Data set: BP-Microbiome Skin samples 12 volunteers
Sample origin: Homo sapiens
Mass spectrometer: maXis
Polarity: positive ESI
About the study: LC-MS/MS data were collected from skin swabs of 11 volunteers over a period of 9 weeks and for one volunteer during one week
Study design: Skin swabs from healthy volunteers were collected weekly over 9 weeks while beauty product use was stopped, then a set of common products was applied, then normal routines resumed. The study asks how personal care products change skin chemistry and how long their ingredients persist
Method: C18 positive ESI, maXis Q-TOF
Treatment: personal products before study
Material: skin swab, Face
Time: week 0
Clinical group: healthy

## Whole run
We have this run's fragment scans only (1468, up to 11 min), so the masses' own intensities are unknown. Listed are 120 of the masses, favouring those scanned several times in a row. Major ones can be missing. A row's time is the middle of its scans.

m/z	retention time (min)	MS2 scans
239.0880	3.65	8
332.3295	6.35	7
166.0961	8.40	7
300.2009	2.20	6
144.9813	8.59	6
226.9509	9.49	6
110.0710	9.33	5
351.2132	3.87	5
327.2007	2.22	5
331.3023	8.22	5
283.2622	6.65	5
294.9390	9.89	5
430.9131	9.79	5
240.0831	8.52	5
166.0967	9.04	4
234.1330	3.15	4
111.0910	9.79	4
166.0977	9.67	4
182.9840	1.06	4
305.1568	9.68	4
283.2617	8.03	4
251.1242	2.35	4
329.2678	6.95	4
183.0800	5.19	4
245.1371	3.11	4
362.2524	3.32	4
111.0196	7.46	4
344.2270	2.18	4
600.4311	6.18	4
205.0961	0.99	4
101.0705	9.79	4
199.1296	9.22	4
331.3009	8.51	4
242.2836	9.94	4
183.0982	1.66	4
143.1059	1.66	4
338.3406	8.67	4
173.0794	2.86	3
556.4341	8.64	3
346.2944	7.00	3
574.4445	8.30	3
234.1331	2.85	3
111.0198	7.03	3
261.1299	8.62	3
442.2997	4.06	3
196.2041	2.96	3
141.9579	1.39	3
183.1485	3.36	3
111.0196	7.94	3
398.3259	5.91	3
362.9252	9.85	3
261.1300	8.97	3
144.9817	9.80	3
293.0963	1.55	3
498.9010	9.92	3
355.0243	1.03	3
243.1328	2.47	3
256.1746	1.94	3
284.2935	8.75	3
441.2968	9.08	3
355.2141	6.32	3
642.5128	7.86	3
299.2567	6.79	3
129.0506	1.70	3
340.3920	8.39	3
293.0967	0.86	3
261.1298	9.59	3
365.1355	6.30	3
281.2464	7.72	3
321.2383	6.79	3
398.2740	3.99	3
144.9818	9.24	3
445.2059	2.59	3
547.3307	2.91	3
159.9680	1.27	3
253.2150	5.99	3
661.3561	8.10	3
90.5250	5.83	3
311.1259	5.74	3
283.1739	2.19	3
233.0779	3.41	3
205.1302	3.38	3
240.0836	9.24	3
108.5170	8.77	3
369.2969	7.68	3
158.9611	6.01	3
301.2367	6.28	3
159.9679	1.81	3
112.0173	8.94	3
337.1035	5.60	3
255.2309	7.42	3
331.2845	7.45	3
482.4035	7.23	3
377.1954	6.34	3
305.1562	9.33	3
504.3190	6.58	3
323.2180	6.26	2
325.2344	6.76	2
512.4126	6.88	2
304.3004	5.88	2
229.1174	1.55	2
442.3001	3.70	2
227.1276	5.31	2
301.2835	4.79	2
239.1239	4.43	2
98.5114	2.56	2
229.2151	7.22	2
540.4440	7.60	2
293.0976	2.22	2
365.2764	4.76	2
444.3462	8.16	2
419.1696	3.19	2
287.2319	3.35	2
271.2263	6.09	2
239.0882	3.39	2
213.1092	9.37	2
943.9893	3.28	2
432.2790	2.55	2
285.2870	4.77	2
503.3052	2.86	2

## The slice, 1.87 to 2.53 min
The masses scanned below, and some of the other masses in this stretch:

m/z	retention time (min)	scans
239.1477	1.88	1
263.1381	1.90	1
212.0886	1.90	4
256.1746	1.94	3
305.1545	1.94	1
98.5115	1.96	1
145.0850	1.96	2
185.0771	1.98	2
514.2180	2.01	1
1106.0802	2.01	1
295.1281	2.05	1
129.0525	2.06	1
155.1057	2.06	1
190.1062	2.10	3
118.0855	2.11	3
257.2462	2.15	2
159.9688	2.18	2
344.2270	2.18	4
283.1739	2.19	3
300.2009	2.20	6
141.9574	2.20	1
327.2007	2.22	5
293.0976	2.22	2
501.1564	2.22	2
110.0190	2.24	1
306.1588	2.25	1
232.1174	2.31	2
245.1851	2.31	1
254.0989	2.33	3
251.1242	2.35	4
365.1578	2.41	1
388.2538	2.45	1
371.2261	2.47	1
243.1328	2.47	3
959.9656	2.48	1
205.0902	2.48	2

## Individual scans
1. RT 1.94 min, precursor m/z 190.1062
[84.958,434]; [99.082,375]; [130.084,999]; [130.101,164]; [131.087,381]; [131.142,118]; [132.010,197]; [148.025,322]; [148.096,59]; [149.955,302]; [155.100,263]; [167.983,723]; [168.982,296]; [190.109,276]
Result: Tentative composition C8H16NO4+. This scan alone may not settle the call. Much of the strong signal is not assigned to this ion.

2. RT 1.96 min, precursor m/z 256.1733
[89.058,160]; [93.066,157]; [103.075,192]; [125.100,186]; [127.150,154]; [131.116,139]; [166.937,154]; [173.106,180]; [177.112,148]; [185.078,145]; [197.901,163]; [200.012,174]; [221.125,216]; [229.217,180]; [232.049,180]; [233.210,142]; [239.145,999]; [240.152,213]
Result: Composition C10H26NO6+; not identified further. This scan alone may not settle the call. Much of the strong signal is not assigned to this ion.

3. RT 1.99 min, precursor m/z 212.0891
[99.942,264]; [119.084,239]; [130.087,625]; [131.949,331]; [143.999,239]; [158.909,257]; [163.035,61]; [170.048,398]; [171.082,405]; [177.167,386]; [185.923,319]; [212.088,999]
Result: Tentative composition C8H15NNaO4+. This ion alone may not settle the call.

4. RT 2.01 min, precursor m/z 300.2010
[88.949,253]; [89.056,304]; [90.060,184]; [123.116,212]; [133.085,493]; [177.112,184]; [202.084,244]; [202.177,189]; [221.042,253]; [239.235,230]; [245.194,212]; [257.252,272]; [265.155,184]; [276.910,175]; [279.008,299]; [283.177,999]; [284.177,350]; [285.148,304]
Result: Composition C12H30NO7+; not identified further. This scan alone may not settle the call. Much of the strong signal is not assigned to this ion.

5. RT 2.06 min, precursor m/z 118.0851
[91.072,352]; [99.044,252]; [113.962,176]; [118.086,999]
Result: Tentative composition C5H12NO2+. This scan alone may not settle the call.

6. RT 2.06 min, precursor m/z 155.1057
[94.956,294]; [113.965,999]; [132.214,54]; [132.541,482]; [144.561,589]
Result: Tentative composition C9H15O2+. May be an in-source fragment. Much of the strong signal is not assigned to this ion.

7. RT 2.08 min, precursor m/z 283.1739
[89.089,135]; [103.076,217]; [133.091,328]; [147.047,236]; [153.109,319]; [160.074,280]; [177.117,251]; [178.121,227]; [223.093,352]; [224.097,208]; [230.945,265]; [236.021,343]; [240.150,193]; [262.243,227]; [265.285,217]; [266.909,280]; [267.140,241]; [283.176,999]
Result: Composition C12H27O7+; not identified further. This scan alone may not settle the call. Much of the strong signal is not assigned to this ion.

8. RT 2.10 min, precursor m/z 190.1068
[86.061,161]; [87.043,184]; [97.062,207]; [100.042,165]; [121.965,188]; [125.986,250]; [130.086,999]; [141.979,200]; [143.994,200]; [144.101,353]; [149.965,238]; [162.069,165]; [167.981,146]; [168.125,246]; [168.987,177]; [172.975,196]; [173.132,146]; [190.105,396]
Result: Tentative composition C8H16NO4+. Much of the strong signal is not assigned to this ion.

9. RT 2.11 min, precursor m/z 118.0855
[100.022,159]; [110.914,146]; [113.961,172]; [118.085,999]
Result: Composition C5H12NO2+; not identified further. This scan alone may not settle the call.

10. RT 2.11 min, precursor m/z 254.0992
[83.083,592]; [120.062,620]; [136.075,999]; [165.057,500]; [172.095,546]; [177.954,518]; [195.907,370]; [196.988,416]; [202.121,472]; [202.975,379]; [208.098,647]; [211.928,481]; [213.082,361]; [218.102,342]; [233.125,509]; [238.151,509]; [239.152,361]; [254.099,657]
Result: Tentative composition C10H17NNaO5+. This ion alone may not settle the call. Much of the strong signal is not assigned to this ion.

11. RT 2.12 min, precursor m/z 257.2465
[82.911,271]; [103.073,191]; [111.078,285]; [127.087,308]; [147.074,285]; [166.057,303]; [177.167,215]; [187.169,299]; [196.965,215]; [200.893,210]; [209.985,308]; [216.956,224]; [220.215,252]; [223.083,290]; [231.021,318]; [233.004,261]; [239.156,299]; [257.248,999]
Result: Tentative composition C16H33O2+. This scan alone may not settle the call. Much of the strong signal is not assigned to this ion.

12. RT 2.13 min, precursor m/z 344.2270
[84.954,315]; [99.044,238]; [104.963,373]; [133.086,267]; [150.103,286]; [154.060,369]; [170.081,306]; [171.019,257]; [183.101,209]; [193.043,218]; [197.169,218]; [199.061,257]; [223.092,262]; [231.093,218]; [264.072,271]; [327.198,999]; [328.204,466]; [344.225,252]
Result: Composition C14H34NO8+; not identified further. This scan alone may not settle the call.

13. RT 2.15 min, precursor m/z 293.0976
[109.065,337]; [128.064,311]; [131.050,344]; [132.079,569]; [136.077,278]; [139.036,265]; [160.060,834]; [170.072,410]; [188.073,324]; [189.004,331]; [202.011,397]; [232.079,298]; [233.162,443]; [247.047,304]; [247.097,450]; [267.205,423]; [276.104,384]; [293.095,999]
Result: Tentative composition C10H17N2O8+. This scan alone may not settle the call.

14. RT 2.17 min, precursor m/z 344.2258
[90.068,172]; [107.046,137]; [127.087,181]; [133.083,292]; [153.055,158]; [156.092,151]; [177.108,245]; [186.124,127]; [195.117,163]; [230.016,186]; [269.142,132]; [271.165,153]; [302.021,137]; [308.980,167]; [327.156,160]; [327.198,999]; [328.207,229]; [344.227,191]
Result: Tentative composition C14H34NO8+. This scan alone may not settle the call.

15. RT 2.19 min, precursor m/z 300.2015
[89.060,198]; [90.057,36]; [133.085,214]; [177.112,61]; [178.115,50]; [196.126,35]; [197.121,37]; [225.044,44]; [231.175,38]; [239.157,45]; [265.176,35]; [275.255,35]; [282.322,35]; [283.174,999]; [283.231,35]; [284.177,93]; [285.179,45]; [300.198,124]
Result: Tentative composition C12H30NO7+. This ion alone may not settle the call.
Peak assignments: 300.198 = precursor; 283.174 = C12H27O7+ loss of NH3; 133.085 = C6H13O3+; 89.060 = C4H9O2+

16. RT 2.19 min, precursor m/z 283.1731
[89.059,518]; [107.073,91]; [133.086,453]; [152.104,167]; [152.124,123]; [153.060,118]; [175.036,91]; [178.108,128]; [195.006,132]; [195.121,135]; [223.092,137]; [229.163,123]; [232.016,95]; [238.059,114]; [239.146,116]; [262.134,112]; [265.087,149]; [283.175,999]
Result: Composition C12H27O7+; not identified further. This scan alone may not settle the call.

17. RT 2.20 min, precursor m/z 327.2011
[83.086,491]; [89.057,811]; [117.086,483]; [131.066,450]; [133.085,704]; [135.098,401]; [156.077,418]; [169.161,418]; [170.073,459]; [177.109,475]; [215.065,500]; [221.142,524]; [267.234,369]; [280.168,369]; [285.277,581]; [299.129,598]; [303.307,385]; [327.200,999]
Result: Tentative composition C14H31O8+. Much of the strong signal is not assigned to this ion.

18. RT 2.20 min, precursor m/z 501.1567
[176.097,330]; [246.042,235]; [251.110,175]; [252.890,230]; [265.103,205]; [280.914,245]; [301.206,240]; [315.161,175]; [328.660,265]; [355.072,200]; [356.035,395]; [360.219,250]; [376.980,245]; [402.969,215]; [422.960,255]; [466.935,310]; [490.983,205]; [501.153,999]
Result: Tentative composition C20H30NaO13+. This ion alone may not settle the call. Much of the strong signal is not assigned to this ion.

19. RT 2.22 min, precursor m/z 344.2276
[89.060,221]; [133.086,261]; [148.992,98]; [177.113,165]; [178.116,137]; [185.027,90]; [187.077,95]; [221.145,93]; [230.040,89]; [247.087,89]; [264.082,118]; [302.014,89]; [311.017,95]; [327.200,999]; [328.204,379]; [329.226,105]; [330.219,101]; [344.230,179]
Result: heptaethylene glycol, OCCOCCOCCOCCOCCOCCOCCO; C14H30O8, [M+NH4]+. No standard was run. Class: Organooxygen compounds. This scan alone may not settle the call.
Peak assignments: 344.230 = precursor; 327.200 = C14H31O8+ loss of NH3; 177.113 = C8H17O4+ (*CCOCCOCCOCCO); 133.086 = C6H13O3+ (*CCOCCOCCO); 89.060 = C4H9O2+ (*CCOCCO)
Candidates for C14H30O8 [M+NH4]+, with the chance of each: heptaethylene glycol, OCCOCCOCCOCCOCCOCCOCCO: 91%; none of these: 9%

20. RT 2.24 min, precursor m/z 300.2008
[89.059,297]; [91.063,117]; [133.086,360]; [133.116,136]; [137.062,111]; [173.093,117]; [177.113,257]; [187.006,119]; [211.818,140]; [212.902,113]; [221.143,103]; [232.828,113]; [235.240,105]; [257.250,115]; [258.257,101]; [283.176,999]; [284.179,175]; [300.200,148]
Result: Tentative composition C12H30NO7+. This ion alone may not settle the call.
Peak assignments: 300.200 = precursor; 283.176 = C12H27O7+ loss of NH3; 133.086 = C6H13O3+; 89.059 = C4H9O2+

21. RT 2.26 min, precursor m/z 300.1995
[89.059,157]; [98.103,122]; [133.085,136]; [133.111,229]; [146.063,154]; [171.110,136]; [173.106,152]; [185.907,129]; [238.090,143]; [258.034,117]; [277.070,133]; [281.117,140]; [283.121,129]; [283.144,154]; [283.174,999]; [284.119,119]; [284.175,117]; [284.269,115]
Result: Composition C12H30NO7+; not identified further. This scan alone may not settle the call. Much of the strong signal is not assigned to this ion.

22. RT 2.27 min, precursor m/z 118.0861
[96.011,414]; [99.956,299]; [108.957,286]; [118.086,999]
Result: Tentative composition C5H12NO2+.

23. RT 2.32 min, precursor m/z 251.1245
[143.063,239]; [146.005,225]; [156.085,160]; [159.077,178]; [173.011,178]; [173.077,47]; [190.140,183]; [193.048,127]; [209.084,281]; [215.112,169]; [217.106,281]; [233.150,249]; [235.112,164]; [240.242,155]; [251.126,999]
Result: Tentative composition C12H20NaO4+. This scan alone may not settle the call. Much of the strong signal is not assigned to this ion.

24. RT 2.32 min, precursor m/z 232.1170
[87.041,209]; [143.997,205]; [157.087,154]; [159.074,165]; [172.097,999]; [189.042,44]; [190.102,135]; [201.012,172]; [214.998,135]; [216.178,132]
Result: Composition C10H18NO5+; not identified further. This scan alone may not settle the call.
Peak assignments: 172.097 = C8H14NO3+ loss of C2H4O2; 157.087 = C8H13O3+ loss of C2H5NO2

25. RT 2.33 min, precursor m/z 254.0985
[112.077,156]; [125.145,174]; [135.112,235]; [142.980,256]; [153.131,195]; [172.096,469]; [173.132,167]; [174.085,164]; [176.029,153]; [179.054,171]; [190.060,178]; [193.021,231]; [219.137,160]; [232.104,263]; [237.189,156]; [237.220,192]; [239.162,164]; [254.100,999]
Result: Tentative composition C10H17NNaO5+. This ion alone may not settle the call. Much of the strong signal is not assigned to this ion.

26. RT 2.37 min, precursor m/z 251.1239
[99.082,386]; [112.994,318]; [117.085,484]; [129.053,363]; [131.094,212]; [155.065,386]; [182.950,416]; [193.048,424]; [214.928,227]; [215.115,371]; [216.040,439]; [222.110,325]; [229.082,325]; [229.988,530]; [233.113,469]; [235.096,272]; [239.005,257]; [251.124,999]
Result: Tentative composition C12H20NaO4+. This scan alone may not settle the call. Much of the strong signal is not assigned to this ion.

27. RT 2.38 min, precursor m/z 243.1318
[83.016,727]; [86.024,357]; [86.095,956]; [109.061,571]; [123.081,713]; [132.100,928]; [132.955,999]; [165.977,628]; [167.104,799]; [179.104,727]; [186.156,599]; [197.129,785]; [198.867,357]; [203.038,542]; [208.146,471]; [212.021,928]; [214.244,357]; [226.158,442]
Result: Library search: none. No formula scored well. Fragments with one fitting formula: 86.095 C5H12N+.

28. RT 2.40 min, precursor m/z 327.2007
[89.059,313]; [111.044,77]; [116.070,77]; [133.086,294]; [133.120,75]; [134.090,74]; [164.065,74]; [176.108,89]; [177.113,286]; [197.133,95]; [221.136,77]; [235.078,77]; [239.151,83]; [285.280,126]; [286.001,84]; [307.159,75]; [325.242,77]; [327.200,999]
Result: Elutes with scan 19, and the two masses fit one molecule, C14H30O8, as [M+NH4]+ there and [M+H]+ here. heptaethylene glycol, OCCOCCOCCOCCOCCOCCOCCO; C14H30O8, [M+H]+. No standard was run.

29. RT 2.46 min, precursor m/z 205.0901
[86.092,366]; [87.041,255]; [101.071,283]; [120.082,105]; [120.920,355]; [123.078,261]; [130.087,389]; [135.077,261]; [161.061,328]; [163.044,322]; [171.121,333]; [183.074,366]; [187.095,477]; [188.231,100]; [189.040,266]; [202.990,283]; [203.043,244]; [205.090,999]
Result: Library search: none. No formula scored well. Neutral losses: C3H6 to 163.044. Fragments with one fitting formula: 130.087 C6H12NO2+.

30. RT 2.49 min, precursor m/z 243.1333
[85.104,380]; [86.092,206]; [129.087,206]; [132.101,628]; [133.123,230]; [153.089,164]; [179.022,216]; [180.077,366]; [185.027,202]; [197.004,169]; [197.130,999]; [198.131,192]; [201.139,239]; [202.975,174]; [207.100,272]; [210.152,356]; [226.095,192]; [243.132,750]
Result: Tentative composition C11H19N2O4+.

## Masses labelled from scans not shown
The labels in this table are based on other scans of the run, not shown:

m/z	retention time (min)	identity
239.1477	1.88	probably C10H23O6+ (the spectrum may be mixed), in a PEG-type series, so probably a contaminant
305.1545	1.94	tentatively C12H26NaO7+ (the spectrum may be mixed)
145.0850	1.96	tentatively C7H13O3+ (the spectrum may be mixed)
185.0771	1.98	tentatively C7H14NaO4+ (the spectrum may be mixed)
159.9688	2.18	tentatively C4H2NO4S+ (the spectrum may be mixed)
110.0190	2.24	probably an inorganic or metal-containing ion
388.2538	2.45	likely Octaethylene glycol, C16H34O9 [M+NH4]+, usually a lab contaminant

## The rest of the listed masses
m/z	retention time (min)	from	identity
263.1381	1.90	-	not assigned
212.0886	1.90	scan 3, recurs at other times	tentatively C8H15NNaO4+ (perhaps background, or a peak's tail)
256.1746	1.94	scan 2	probably C10H26NO6+ (the spectrum may be mixed), in a PEG-type series, so probably a contaminant
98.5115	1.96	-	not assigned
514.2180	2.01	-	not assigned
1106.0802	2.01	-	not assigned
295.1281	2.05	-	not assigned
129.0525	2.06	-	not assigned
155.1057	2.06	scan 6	tentatively C9H15O2+ (the spectrum may be mixed)
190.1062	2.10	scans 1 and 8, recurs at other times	tentatively C8H16NO4+ (the spectrum may be mixed) (perhaps background, or a peak's tail)
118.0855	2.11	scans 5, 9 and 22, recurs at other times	tentatively C5H12NO2+ (perhaps background, or a peak's tail)
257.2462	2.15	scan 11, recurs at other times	tentatively C16H33O2+ (the spectrum may be mixed) (perhaps background, or a peak's tail)
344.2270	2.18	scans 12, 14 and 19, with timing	probably [M+NH4]+ of the molecule that gives 327.2007 (likely heptaethylene glycol), usually a lab contaminant
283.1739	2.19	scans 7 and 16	probably C12H27O7+ (the spectrum may be mixed), in a PEG-type series, so probably a contaminant
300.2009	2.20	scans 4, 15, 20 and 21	probably C12H30NO7+ (the spectrum may be mixed), in a PEG-type series, so probably a contaminant
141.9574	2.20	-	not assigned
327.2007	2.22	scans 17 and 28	likely heptaethylene glycol, C14H30O8 [M+H]+, usually a lab contaminant
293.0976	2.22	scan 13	tentatively C10H17N2O8+
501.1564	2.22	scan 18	tentatively C20H30NaO13+ (the spectrum may be mixed)
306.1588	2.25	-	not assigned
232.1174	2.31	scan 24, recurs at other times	probably C10H18NO5+ (perhaps background, or a peak's tail)
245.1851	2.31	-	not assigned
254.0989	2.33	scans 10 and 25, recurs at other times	tentatively C10H17NNaO5+ (the spectrum may be mixed) (perhaps background, or a peak's tail)
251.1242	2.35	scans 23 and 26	tentatively C12H20NaO4+ (the spectrum may be mixed)
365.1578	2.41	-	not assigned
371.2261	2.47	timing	probably [M+H]+ of the molecule that gives 388.2538 (likely Octaethylene glycol), usually a lab contaminant
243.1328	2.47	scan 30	tentatively C11H19N2O4+
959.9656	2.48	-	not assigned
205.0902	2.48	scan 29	not assigned

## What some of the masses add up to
- At 2.22 min, 2 masses probably come from one molecule, likely heptaethylene glycol (C14H30O8), usually a lab contaminant: 327.2007 [M+H]+ and 344.2270 [M+NH4]+.
- At 2.45 min, 2 masses probably come from one molecule, likely Octaethylene glycol (C16H34O9), usually a lab contaminant: 388.2538 [M+NH4]+ and 371.2261 [M+H]+.